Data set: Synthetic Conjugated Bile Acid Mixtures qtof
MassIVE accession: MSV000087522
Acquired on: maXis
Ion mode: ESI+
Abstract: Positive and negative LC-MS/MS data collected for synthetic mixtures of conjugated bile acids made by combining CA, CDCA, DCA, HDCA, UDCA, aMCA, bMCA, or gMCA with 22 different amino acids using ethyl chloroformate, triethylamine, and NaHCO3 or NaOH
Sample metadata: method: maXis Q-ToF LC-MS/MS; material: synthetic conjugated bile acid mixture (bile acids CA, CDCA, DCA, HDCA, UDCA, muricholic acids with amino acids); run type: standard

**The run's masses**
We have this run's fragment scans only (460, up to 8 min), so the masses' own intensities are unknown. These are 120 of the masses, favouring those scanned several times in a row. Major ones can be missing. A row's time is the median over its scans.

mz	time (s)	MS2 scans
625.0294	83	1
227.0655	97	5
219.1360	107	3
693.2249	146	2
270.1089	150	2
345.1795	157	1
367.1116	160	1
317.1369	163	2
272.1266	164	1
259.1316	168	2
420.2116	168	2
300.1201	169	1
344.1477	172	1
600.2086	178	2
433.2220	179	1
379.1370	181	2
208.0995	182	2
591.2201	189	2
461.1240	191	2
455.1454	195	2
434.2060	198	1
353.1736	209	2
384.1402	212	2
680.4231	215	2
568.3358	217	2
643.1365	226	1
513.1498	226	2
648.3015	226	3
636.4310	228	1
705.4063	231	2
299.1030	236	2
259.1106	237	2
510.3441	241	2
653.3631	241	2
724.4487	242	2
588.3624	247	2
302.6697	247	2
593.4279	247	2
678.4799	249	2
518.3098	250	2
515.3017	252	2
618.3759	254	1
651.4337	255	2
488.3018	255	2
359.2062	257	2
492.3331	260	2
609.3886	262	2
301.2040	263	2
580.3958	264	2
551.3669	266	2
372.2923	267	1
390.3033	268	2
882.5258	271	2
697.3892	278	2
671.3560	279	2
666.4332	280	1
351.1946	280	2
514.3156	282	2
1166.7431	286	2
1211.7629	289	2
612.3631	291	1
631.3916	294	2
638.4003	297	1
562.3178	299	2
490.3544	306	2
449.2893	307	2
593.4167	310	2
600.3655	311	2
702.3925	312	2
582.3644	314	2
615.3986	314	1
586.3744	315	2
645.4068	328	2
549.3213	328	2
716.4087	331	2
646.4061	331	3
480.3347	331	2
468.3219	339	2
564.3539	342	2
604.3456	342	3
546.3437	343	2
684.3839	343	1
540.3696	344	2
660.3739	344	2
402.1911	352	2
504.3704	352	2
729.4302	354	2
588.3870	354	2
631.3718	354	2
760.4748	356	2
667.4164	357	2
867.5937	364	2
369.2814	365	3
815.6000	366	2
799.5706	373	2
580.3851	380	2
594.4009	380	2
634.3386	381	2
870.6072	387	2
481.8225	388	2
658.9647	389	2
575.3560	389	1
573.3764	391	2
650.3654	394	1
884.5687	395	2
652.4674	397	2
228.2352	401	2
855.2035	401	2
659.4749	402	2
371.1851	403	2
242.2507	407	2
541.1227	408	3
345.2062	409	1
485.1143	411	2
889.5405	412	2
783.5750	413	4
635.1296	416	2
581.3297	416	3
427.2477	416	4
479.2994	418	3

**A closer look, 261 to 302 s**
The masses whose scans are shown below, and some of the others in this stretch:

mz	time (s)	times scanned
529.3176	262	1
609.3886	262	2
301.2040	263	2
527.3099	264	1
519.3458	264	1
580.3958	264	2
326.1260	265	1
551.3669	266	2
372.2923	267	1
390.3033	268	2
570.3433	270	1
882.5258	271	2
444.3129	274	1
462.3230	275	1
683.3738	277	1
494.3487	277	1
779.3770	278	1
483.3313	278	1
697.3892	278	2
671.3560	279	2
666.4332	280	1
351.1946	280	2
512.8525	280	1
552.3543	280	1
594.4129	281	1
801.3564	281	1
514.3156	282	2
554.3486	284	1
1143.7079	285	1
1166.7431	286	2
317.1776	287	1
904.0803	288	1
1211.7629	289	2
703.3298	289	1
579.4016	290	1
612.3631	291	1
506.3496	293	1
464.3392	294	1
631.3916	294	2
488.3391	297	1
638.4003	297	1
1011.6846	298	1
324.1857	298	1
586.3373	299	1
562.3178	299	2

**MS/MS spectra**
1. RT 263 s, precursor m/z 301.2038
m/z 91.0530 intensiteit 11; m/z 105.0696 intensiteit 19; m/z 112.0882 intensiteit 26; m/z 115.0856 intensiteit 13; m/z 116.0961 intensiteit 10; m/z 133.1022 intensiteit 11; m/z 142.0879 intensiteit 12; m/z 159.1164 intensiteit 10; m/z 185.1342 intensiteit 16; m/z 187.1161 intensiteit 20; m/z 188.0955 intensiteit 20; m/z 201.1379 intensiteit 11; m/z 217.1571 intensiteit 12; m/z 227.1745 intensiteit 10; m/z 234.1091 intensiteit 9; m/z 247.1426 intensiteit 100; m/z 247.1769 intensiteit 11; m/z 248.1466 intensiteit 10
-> Small ions: 115.0856 C5H11N2O+. No formula scored well. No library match.

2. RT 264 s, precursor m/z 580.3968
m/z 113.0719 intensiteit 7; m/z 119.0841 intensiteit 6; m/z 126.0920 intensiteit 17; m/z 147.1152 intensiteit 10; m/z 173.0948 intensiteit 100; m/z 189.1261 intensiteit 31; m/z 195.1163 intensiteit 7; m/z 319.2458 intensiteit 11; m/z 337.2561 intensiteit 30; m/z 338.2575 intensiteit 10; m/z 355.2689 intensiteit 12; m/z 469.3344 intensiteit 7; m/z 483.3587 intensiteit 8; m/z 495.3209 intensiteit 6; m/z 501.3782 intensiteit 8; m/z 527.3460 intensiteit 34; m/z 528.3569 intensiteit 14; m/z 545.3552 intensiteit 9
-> Composition C31H54N3O7+; not identified further. Class: Steroids and steroid derivatives.
Peaks: 113.0719 C5H9N2O+; 126.0920 C7H12NO+; 147.1152 C6H15N2O2+; 173.0948 C7H13N2O3+; 189.1261 C8H17N2O3+; 195.1163 C15H15+; 355.2689 C24H35O2+; 483.3587 C30H47N2O3+; 495.3209 C30H43N2O4+; 527.3460 C31H47N2O5+

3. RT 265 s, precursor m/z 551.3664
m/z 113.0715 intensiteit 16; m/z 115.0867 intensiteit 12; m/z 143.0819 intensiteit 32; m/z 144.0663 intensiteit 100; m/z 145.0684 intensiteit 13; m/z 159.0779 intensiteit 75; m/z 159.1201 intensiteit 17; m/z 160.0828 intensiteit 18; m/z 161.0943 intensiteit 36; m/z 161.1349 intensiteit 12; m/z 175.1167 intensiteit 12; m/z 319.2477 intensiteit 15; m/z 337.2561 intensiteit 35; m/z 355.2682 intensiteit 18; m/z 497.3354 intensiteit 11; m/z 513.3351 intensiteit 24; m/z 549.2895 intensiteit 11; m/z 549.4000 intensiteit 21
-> Best ion formula, uncertain: C30H51N2O7+. Class: Steroids and steroid derivatives.
Peaks: 113.0715 C5H9N2O+; 115.0867 C5H11N2O+; 143.0819 C6H11N2O2+; 144.0663 C6H10NO3+; 159.0779 C6H11N2O3+; 161.0943 C6H13N2O3+; 161.1349 C12H17+; 319.2477 C17H35O5+; 355.2682 C24H35O2+; 497.3354 C30H45N2O4+

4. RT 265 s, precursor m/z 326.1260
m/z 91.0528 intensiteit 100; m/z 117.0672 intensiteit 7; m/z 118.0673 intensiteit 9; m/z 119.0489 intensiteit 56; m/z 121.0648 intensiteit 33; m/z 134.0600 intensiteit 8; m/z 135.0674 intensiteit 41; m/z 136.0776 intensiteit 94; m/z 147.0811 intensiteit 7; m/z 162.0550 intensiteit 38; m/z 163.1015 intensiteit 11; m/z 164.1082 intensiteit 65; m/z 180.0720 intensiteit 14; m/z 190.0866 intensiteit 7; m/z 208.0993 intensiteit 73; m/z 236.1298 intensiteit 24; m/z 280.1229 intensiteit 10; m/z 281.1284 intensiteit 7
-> Ion C15H20NO7+, likely [M+H]+ of C15H19NO7; structure open. Class: Carboxylic acids and derivatives.
Peaks: 118.0673 C8H8N+; 119.0489 C8H7O+; 121.0648 C8H9O+; 134.0600 C8H8NO+; 135.0674 C5H11O4+; 136.0776 C8H10NO+; 147.0811 C10H11O+; 162.0550 C9H8NO2+; 164.1082 C10H14NO+; 190.0866 C11H12NO2+; 208.0993 C11H14NO3+; 236.1298 C13H18NO3+
Possible structures for C15H19NO7 [M+H]+ (probability): O=C(O)CCCC(NC(Cc1ccc(O)cc1)C(=O)O)C(=O)O 0.08; CCOC(=O)NC(Cc1ccc(OC(=O)OCC)cc1)C(=O)O 0.06; not listed 0.86

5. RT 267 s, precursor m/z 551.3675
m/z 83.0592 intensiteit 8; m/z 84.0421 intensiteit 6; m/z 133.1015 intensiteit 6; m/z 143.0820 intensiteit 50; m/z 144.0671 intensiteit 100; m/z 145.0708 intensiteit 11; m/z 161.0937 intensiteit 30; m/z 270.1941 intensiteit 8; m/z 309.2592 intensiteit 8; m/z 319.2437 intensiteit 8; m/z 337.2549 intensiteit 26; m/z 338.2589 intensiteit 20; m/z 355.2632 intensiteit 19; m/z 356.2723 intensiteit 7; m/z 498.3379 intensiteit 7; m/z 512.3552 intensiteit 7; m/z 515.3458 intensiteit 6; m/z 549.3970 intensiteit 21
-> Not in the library, but it fragments like Gln-aMCA (CC(CCC(=O)NC(CCC(N)=O)C(=O)O)C1CCC2C3C(O)C(O)C4CC(O)CCC4(C)C3CCC12C) offset by +14.0157 = +CH2. That gives C30H50N2O7 ([M+H]+). The scaffold is a hypothesis.
Peaks: 83.0592 C4H7N2+; 143.0820 C6H11N2O2+; 144.0671 C6H10NO3+; 161.0937 C6H13N2O3+; 309.2592 C23H33+; 515.3458 C30H47N2O5+

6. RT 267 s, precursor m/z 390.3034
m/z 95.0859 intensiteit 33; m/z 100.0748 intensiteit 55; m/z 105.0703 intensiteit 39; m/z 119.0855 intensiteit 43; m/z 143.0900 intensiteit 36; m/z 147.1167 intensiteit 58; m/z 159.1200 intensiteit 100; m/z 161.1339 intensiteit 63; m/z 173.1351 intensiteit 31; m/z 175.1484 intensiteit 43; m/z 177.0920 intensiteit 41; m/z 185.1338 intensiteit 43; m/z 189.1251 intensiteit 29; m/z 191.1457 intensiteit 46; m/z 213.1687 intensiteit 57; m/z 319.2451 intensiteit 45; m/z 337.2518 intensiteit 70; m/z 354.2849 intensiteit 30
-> Best ion formula, uncertain: C24H40NO3+.
Peaks: 95.0859 C7H11+; 100.0748 C5H10NO+; 105.0703 C8H9+; 119.0855 C9H11+; 147.1167 C11H15+; 161.1339 C12H17+; 173.1351 C13H17+; 175.1484 C13H19+; 177.0920 C11H13O2+; 185.1338 C14H17+; 191.1457 C13H19O+; 319.2451 C24H31+; 337.2518 C24H33O+; 354.2849 C24H36NO+

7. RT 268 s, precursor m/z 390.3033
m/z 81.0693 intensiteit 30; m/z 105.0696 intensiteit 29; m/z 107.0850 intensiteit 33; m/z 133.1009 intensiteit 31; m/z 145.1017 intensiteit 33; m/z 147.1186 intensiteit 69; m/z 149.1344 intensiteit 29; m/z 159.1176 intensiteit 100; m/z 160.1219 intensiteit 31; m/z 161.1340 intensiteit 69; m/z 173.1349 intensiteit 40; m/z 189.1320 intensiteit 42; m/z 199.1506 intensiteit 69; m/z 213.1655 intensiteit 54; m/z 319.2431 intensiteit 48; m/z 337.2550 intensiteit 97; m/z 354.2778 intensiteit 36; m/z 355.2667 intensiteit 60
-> [M+H]+ of C24H39NO3; best candidate, uncertain: CC(CCC(N)=O)C1CCC2C3C(=O)CC4CC(O)CCC4(C)C3CCC12C. Class: Steroids and steroid derivatives.
Peaks: 81.0693 C6H9+; 105.0696 C8H9+; 107.0850 C8H11+; 133.1009 C10H13+; 145.1017 C11H13+; 147.1186 C11H15+; 149.1344 C11H17+; 159.1176 C12H15+; 161.1340 C12H17+; 173.1349 C13H17+; 199.1506 C15H19+; 213.1655 C16H21+; 319.2431 C24H31+; 337.2550 C24H33O+; 354.2778 C24H36NO+; 355.2667 C24H35O2+
Possible structures for C24H39NO3 [M+H]+ (probability): CC(CCC(N)=O)C1CCC2C3C(=O)CC4CC(O)CCC4(C)C3CCC12C 0.52; not listed 0.48

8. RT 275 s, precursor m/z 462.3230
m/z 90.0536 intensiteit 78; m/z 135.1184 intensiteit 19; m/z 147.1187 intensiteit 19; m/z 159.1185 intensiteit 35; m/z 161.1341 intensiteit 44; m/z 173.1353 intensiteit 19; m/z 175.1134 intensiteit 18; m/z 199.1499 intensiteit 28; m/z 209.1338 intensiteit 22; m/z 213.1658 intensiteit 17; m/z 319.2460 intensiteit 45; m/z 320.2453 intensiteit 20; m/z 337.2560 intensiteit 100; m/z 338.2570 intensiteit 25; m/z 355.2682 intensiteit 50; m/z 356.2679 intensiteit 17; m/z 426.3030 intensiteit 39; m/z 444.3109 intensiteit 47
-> Ion C27H44NO5+, likely [M+H]+ of C27H43NO5; structure open. Class: Steroids and steroid derivatives.
Peaks: 135.1184 C10H15+; 147.1187 C11H15+; 159.1185 C12H15+; 161.1341 C12H17+; 173.1353 C13H17+; 175.1134 C12H15O+; 199.1499 C15H19+; 209.1338 C16H17+; 213.1658 C16H21+; 320.2453 C16H34NO5+; 337.2560 C24H33O+; 355.2682 C24H35O2+; 426.3030 C27H40NO3+; 444.3109 C27H42NO4+

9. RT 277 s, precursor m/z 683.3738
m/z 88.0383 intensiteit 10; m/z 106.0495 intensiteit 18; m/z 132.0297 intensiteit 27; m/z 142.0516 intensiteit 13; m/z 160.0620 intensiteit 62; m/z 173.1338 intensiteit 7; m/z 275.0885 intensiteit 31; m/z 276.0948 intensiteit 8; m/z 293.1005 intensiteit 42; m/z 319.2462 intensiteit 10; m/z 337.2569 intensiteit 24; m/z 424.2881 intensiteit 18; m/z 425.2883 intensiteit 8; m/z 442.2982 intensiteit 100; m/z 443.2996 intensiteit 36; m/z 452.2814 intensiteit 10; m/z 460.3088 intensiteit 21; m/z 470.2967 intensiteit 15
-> Small ions: 106.0495 C3H8NO3+, 88.0383 C3H6NO2+. No formula scored well. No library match.

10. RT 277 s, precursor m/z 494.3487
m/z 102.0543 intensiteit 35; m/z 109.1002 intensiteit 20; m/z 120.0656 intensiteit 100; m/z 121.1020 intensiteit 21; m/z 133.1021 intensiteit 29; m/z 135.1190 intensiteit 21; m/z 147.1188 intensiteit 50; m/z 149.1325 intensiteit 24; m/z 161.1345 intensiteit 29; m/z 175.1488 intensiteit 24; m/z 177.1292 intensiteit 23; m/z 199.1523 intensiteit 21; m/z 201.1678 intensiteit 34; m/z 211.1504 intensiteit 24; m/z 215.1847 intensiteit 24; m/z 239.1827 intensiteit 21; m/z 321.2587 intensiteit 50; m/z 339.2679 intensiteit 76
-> Thr-DCA, CC(O)C(NC(=O)CCC(C)C1CCC2C3CCC4CC(O)CCC4(C)C3CC(O)C12C)C(=O)O or a close isomer (C28H47NO6, [M+H]+).
Peaks: 102.0543 C4H8NO2+; 109.1002 C8H13+; 120.0656 C4H10NO3+; 121.1020 C9H13+; 133.1021 C10H13+; 135.1190 C10H15+; 147.1188 C11H15+; 149.1325 C11H17+; 161.1345 C12H17+; 175.1488 C13H19+; 177.1292 C12H17O+; 211.1504 C16H19+; 239.1827 C18H23+
Possible structures for C28H47NO6 [M+H]+ (probability): Thr-DCA, CC(O)C(NC(=O)CCC(C)C1CCC2C3CCC4CC(O)CCC4(C)C3CC(O)C12C)C(=O)O 0.10; CC(CCC(=O)NC(CCO)C(=O)O)C1CCC2C3CCC4CC(O)CCC4(C)C3CC(O)C12C (in silico) 0.03; not listed 0.87

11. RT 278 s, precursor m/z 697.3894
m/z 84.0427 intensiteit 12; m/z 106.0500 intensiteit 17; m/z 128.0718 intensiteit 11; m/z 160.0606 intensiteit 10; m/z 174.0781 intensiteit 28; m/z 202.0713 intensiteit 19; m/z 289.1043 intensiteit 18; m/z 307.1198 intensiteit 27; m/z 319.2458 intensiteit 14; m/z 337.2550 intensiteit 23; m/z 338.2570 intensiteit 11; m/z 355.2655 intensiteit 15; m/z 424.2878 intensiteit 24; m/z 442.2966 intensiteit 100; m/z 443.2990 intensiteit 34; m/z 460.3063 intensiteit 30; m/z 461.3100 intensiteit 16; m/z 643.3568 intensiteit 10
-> Precursor loses 3 H2O to 643.3568. Small ions: 106.0500 C3H8NO3+. No formula scored well. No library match.

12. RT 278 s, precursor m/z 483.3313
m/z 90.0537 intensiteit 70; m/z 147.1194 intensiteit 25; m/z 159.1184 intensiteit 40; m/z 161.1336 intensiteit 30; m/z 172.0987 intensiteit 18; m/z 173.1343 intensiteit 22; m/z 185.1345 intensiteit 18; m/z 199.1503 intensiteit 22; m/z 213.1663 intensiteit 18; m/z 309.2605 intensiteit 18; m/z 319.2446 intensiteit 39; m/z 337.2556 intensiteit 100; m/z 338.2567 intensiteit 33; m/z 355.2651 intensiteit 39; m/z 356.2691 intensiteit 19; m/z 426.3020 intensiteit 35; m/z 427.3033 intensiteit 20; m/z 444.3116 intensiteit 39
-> Small ions: 90.0537 C3H8NO2+. No formula scored well. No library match.

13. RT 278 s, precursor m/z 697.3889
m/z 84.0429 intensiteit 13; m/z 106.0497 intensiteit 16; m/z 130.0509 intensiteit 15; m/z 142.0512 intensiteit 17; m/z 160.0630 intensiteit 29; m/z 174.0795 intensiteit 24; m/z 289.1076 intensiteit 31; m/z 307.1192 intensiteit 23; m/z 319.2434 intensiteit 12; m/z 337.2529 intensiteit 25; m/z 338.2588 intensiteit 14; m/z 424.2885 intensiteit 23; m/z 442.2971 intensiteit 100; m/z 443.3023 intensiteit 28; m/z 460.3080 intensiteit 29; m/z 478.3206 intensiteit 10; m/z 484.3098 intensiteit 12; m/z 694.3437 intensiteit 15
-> Small ions: 106.0497 C3H8NO3+. No formula scored well. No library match.

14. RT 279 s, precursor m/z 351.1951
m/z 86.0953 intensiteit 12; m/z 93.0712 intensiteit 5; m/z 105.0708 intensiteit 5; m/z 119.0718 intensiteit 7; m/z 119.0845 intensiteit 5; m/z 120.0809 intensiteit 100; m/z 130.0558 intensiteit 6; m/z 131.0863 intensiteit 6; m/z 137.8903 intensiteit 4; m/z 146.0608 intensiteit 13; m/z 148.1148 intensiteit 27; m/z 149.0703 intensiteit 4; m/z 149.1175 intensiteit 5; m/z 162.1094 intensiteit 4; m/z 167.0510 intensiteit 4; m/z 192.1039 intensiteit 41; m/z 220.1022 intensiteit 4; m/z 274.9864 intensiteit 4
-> Best ion formula, uncertain: C18H27N2O5+.
Peaks: 86.0953 C5H12N+; 93.0712 C7H9+; 105.0708 C8H9+; 119.0718 C5H11O3+; 119.0845 C9H11+; 120.0809 C8H10N+; 131.0863 C10H11+; 146.0608 C9H8NO+; 192.1039 C11H14NO2+

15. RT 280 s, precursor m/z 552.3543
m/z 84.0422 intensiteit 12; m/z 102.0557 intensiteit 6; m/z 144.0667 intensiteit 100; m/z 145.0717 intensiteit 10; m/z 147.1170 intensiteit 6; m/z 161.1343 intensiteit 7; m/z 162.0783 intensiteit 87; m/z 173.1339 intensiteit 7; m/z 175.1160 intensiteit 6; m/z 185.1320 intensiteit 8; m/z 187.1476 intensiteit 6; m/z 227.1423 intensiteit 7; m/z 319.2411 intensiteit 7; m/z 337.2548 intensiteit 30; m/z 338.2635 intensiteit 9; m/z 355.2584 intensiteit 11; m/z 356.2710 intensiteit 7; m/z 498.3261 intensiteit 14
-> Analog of Glu-aMCA (CC(CCC(=O)NC(CCC(=O)O)C(=O)O)C1CCC2C3C(O)C(O)C4CC(O)CCC4(C)C3CCC12C); mass difference +14.0157, +CH2. That gives C30H49NO8 ([M+H]+). Reads as one more CH2 (methylated form or homolog). Treat the relationship as a lead only.
Peaks: 102.0557 C4H8NO2+; 144.0667 C6H10NO3+; 147.1170 C11H15+; 161.1343 C12H17+; 162.0783 C6H12NO4+; 173.1339 C13H17+; 185.1320 C14H17+; 187.1476 C14H19+; 227.1423 C16H19O+; 498.3261 C30H44NO5+

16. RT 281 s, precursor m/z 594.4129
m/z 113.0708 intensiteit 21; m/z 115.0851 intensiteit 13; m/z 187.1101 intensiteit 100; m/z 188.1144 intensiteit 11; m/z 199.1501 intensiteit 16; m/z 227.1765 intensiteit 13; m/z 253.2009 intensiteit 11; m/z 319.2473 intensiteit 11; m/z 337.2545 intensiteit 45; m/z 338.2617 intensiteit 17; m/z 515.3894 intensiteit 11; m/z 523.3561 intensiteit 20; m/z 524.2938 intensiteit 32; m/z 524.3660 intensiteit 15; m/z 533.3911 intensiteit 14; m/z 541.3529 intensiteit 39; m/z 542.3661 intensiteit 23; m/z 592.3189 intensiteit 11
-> Ion C32H56N3O7+, likely [M+NH4]+ of C32H52N2O7; structure open.
Peaks: 113.0708 C5H9N2O+; 187.1101 C8H15N2O3+; 199.1501 C15H19+; 227.1765 C12H23N2O2+; 515.3894 C31H51N2O4+; 523.3561 C32H47N2O4+; 524.3660 C29H50NO7+; 542.3661 C31H48N3O5+

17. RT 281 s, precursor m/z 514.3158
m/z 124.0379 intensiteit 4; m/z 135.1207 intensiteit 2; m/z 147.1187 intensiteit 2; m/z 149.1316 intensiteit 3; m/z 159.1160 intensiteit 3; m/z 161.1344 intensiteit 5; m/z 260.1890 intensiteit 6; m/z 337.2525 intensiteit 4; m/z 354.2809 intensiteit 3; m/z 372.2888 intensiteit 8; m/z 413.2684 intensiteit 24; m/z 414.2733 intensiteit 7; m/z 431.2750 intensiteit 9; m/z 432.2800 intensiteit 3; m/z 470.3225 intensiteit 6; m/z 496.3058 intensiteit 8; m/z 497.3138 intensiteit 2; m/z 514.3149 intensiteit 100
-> Best ion formula, uncertain: C28H45NNaO6+.
Peaks: 124.0379 C4H7NNaO2+; 147.1187 C11H15+; 161.1344 C12H17+; 260.1890 C13H26NO4+; 431.2750 C24H40NaO5+; 470.3225 C27H45NNaO4+; 496.3058 C28H43NNaO5+; 514.3149 C28H45NNaO6+ precursor

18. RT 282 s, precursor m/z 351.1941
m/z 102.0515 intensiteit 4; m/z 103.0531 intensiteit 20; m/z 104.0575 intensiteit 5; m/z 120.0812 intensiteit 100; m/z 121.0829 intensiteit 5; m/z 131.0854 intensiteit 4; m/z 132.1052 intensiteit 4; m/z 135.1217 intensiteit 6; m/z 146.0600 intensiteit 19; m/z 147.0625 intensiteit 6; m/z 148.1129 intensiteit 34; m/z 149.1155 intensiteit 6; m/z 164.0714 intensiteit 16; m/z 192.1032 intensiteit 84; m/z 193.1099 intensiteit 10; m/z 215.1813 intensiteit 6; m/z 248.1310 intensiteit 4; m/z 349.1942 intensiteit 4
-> Ion C18H27N2O5+, likely [M+H]+ of C18H26N2O5; structure open. Class: Carboxylic acids and derivatives.
Peaks: 103.0531 C8H7+; 120.0812 C8H10N+; 131.0854 C10H11+; 146.0600 C9H8NO+; 148.1129 C10H14N+; 164.0714 C9H10NO2+; 192.1032 C11H14NO2+; 193.1099 C8H17O5+; 215.1813 C16H23+; 248.1310 C14H18NO3+

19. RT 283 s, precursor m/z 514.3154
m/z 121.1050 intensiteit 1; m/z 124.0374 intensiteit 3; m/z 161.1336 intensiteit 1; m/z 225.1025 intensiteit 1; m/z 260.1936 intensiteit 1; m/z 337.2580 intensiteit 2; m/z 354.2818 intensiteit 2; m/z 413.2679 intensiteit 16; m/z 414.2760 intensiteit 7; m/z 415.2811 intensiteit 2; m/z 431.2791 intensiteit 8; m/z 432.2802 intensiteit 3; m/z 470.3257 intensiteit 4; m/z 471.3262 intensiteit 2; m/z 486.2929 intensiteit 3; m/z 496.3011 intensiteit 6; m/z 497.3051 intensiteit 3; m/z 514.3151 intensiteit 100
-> Best ion formula, uncertain: C28H45NNaO6+.
Peaks: 124.0374 C4H7NNaO2+; 161.1336 C12H17+; 470.3257 C27H45NNaO4+; 496.3011 C28H43NNaO5+; 514.3151 C28H45NNaO6+ precursor

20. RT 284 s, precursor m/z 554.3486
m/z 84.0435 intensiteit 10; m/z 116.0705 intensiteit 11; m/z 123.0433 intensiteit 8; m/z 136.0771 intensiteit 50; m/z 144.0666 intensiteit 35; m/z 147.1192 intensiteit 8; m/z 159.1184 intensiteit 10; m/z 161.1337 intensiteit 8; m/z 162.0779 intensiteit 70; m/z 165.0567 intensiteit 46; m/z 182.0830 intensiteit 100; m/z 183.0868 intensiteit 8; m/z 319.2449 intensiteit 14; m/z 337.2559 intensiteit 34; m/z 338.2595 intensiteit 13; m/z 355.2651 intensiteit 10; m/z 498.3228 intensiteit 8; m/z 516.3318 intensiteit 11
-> Composition C33H48NO6+; not identified further. A better scan would help confirm this.
Peaks: 84.0435 C4H6NO+; 116.0705 C5H10NO2+; 123.0433 C7H7O2+; 136.0771 C8H10NO+; 144.0666 C6H10NO3+; 147.1192 C11H15+; 159.1184 C12H15+; 161.1337 C12H17+; 162.0779 C6H12NO4+; 165.0567 C9H9O3+; 182.0830 C9H12NO3+; 319.2449 C24H31+; 337.2559 C24H33O+; 355.2651 C24H35O2+; 498.3228 C30H44NO5+; 516.3318 C30H46NO6+

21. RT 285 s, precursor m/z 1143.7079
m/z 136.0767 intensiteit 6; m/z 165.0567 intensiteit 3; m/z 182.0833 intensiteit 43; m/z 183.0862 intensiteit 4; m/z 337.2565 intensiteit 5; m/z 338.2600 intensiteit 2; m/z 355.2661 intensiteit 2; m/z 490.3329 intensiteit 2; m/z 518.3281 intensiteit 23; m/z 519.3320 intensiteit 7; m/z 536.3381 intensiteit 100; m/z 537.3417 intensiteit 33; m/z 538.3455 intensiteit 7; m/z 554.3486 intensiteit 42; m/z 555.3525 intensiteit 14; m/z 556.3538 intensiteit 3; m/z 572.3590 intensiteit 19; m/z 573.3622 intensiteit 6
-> Composition C66H99N2O14+; not identified further. Some main peaks are unassigned, so the spectrum may be mixed.

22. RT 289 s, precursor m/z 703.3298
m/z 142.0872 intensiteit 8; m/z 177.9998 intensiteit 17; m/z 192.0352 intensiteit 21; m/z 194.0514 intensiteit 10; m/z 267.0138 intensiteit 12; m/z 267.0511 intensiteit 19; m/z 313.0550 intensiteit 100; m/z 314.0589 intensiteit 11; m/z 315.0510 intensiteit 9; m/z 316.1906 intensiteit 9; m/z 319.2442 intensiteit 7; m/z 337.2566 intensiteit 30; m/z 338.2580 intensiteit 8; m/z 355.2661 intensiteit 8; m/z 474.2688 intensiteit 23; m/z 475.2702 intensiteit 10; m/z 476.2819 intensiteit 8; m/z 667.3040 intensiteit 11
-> No formula scored well. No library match.

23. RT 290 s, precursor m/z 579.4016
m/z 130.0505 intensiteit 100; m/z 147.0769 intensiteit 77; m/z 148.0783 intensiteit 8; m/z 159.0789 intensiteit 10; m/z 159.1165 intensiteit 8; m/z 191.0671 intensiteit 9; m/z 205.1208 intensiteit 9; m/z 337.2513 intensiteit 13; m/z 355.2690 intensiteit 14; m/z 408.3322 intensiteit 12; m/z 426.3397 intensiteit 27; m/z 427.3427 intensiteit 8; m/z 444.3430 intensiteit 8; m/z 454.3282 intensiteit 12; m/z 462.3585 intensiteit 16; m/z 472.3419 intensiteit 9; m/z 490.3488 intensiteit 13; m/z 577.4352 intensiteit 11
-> Best ion formula, uncertain: C32H55N2O7+.
Peaks: 130.0505 C5H8NO3+; 147.0769 C5H11N2O3+; 159.0789 C6H11N2O3+; 159.1165 C12H15+; 191.0671 C6H11N2O5+; 205.1208 C8H17N2O4+; 337.2513 C19H33N2O3+; 355.2690 C24H35O2+; 408.3322 C21H46NO6+; 426.3397 C28H44NO2+; 462.3585 C28H48NO4+

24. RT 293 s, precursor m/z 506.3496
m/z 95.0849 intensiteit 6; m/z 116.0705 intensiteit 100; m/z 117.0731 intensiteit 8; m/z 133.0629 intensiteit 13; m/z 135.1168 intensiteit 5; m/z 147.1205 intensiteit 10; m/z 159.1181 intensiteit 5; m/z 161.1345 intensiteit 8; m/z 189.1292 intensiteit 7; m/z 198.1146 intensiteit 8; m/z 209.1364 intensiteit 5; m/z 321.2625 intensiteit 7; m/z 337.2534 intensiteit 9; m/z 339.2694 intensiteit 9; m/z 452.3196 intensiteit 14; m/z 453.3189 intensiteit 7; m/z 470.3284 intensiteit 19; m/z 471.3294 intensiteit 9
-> Formula C29H47NO6, ion [M+H]+. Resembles Pro-gMCA (CC(CCC(=O)N1CCCC1C(=O)O)C1CCC2C3C(O)C(O)C4CC(O)CCC4(C)C3CCC12C) but not peak for peak; possibly an isomer.
Peaks: 95.0849 C7H11+; 116.0705 C5H10NO2+; 135.1168 C10H15+; 159.1181 C12H15+; 161.1345 C12H17+; 189.1292 C13H17O+; 198.1146 C10H16NO3+; 452.3196 C29H42NO3+; 453.3189 C26H45O6+; 470.3284 C29H44NO4+

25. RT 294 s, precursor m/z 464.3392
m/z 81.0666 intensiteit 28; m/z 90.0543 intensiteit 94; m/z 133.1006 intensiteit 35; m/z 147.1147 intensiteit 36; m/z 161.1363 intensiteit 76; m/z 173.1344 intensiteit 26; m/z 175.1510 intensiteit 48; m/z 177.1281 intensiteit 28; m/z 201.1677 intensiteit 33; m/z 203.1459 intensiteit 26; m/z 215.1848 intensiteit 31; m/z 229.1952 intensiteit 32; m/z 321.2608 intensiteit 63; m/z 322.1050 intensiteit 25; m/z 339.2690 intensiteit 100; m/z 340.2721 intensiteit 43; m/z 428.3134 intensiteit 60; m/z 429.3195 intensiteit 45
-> Ion C27H46NO5+, likely [M+H]+ of C27H45NO5; structure open.
Peaks: 90.0543 C3H8NO2+; 133.1006 C10H13+; 173.1344 C13H17+; 175.1510 C13H19+; 177.1281 C12H17O+; 203.1459 C14H19O+; 229.1952 C17H25+; 321.2608 C24H33+; 339.2690 C24H35O+

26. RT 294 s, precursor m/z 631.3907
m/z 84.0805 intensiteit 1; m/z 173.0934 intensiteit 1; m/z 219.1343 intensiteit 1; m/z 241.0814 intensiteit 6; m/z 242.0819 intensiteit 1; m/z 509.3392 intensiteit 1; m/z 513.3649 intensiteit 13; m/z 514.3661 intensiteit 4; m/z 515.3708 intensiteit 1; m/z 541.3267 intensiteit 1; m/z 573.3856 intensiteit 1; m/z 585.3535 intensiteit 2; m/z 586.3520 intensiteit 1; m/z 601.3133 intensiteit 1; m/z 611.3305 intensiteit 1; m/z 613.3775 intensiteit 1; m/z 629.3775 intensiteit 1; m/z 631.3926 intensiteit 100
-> Best ion formula, uncertain: C33H56N2NaO8+. Another ion of the same compound would help confirm this.
Peaks: 84.0805 C5H10N+; 585.3535 C31H50N2NaO7+; 631.3926 C33H56N2NaO8+ precursor

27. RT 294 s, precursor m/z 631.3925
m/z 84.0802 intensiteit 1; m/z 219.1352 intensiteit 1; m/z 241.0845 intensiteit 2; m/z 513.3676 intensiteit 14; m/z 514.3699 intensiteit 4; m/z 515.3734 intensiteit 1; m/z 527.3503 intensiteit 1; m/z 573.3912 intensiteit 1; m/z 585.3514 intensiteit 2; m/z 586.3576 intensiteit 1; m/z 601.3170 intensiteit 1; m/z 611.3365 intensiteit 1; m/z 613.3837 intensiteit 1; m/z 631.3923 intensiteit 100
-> Ion C33H56N2NaO8+, likely [M+Na]+ of C33H56N2O8; structure open. Another ion of the same compound would help confirm this.
Peaks: 84.0802 C5H10N+; 585.3514 C31H50N2NaO7+; 613.3837 C33H54N2NaO7+; 631.3923 C33H56N2NaO8+ precursor

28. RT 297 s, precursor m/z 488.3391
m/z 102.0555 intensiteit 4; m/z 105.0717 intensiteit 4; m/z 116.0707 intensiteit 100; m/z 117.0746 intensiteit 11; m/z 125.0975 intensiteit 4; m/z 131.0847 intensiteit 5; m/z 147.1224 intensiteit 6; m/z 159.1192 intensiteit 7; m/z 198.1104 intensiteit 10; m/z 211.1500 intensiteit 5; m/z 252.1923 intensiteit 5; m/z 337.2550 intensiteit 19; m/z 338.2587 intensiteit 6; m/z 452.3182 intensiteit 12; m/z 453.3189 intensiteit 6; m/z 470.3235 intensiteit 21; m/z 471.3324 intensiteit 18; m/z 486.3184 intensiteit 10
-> Comes out with scan 24, and together they fit one molecule, C29H47NO6, as [M+H]+ there and [M+H-H2O]+ here. So this ion is probably C29H46NO5+.
Peaks: 102.0555 C4H8NO2+; 105.0717 C8H9+; 116.0707 C5H10NO2+; 131.0847 C10H11+; 159.1192 C12H15+; 211.1500 C16H19+; 337.2550 C24H33O+; 452.3182 C29H42NO3+

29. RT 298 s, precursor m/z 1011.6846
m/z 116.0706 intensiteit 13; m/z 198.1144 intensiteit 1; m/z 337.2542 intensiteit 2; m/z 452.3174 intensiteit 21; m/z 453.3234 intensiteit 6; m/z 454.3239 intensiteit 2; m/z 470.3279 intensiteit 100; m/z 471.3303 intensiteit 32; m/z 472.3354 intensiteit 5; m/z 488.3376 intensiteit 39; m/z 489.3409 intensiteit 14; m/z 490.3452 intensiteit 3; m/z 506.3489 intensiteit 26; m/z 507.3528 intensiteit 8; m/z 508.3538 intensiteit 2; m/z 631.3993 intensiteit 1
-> Best ion formula, uncertain: C58H95N2O12+.
Peaks: 116.0706 C5H10NO2+; 452.3174 C29H42NO3+; 470.3279 C29H44NO4+

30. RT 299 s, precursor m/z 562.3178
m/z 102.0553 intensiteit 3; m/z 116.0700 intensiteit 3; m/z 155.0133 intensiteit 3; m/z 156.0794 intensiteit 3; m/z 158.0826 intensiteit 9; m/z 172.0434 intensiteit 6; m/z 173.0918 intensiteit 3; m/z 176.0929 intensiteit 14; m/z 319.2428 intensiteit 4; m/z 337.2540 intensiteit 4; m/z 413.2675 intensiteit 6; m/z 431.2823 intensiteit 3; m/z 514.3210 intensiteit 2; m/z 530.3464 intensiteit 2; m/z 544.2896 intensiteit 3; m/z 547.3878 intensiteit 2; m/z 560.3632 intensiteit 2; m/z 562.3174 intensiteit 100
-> [M+Na]+ of C29H49NO6S; probably Met-CA, CSCCC(NC(=O)CCC(C)C1CCC2C3C(O)CC4CC(O)CCC4(C)C3CC(O)C12C)C(=O)O or a near isomer. A better scan would help confirm this.
Peaks: 102.0553 C4H8NO2+; 116.0700 C5H10NO2+; 156.0794 C9H11NNa+; 158.0826 C7H12NO3+; 172.0434 C7H10NO2S+; 176.0929 C7H14NO4+; 530.3464 C29H49NNaO6+; 562.3174 C29H49NNaO6S+ precursor

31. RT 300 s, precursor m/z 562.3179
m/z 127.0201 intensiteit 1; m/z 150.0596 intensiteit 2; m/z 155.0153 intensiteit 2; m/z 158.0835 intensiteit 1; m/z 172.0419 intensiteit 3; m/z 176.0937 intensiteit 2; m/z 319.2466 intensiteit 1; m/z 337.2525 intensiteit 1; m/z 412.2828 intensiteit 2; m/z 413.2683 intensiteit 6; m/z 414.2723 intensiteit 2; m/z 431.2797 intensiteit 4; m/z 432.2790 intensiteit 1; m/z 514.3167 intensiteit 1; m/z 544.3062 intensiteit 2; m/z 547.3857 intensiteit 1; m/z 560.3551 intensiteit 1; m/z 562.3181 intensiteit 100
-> Composition C29H49NNaO6S+; not identified further.
Peaks: 150.0596 C5H12NO2S+; 158.0835 C7H12NO3+; 176.0937 C7H14NO4+; 514.3167 C28H45NNaO6+; 544.3062 C29H47NNaO5S+; 562.3181 C29H49NNaO6S+ precursor

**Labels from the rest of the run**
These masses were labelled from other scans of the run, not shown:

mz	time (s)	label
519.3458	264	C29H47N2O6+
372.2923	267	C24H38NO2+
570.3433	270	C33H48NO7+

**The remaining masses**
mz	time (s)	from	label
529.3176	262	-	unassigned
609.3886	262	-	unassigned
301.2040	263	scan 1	unassigned
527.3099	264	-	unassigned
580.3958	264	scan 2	C31H54N3O7+
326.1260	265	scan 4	probably C15H19NO7 [M+H]+
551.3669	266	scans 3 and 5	probably C30H50N2O7 [M+H]+
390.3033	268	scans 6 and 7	tentatively CC(CCC(N)=O)C1CCC2C3C(=O)CC4CC(O)CCC4(C)C3CCC12C, C24H39NO3 [M+H]+
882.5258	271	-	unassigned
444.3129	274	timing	probably [M+H-H2O]+ of the molecule that gives 462.3230 (C27H43NO5)
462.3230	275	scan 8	probably C27H43NO5 [M+H]+
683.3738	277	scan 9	unassigned
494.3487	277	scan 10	Thr-DCA or an isomer, C28H47NO6 [M+H]+
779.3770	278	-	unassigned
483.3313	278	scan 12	unassigned
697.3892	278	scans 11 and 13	unassigned
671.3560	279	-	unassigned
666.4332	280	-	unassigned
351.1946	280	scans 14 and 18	probably C18H26N2O5 [M+H]+
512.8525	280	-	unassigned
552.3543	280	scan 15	probably C30H49NO8 [M+H]+
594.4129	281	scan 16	probably C32H52N2O7 [M+NH4]+
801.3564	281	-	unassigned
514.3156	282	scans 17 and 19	tentatively C28H45NNaO6+
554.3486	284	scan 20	probably C33H48NO6+
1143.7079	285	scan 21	probably C66H99N2O14+ (the spectrum may be mixed)
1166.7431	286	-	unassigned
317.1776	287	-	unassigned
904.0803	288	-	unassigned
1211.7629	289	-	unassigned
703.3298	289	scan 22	unassigned
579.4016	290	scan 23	tentatively C32H55N2O7+
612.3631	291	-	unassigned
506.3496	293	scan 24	tentatively Pro-gMCA or an isomer, C29H47NO6 [M+H]+
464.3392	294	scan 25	probably C27H45NO5 [M+H]+
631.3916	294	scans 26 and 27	probably C33H56N2O8 [M+Na]+
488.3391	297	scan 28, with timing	probably [M+H-H2O]+ of the molecule that gives 506.3496 (tentatively Pro-gMCA or an isomer)
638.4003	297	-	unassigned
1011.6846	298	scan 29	tentatively C58H95N2O12+
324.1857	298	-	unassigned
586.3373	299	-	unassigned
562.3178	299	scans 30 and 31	likely Met-CA or an isomer, C29H49NO6S [M+Na]+

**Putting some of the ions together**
- At 275 s, 2 masses probably come from one molecule, C27H43NO5: 462.3230 [M+H]+ and 444.3129 [M+H-H2O]+.
- At 293 s, 2 masses probably come from one molecule, tentatively Pro-gMCA or an isomer (C29H47NO6): 506.3496 [M+H]+ and 488.3391 [M+H-H2O]+.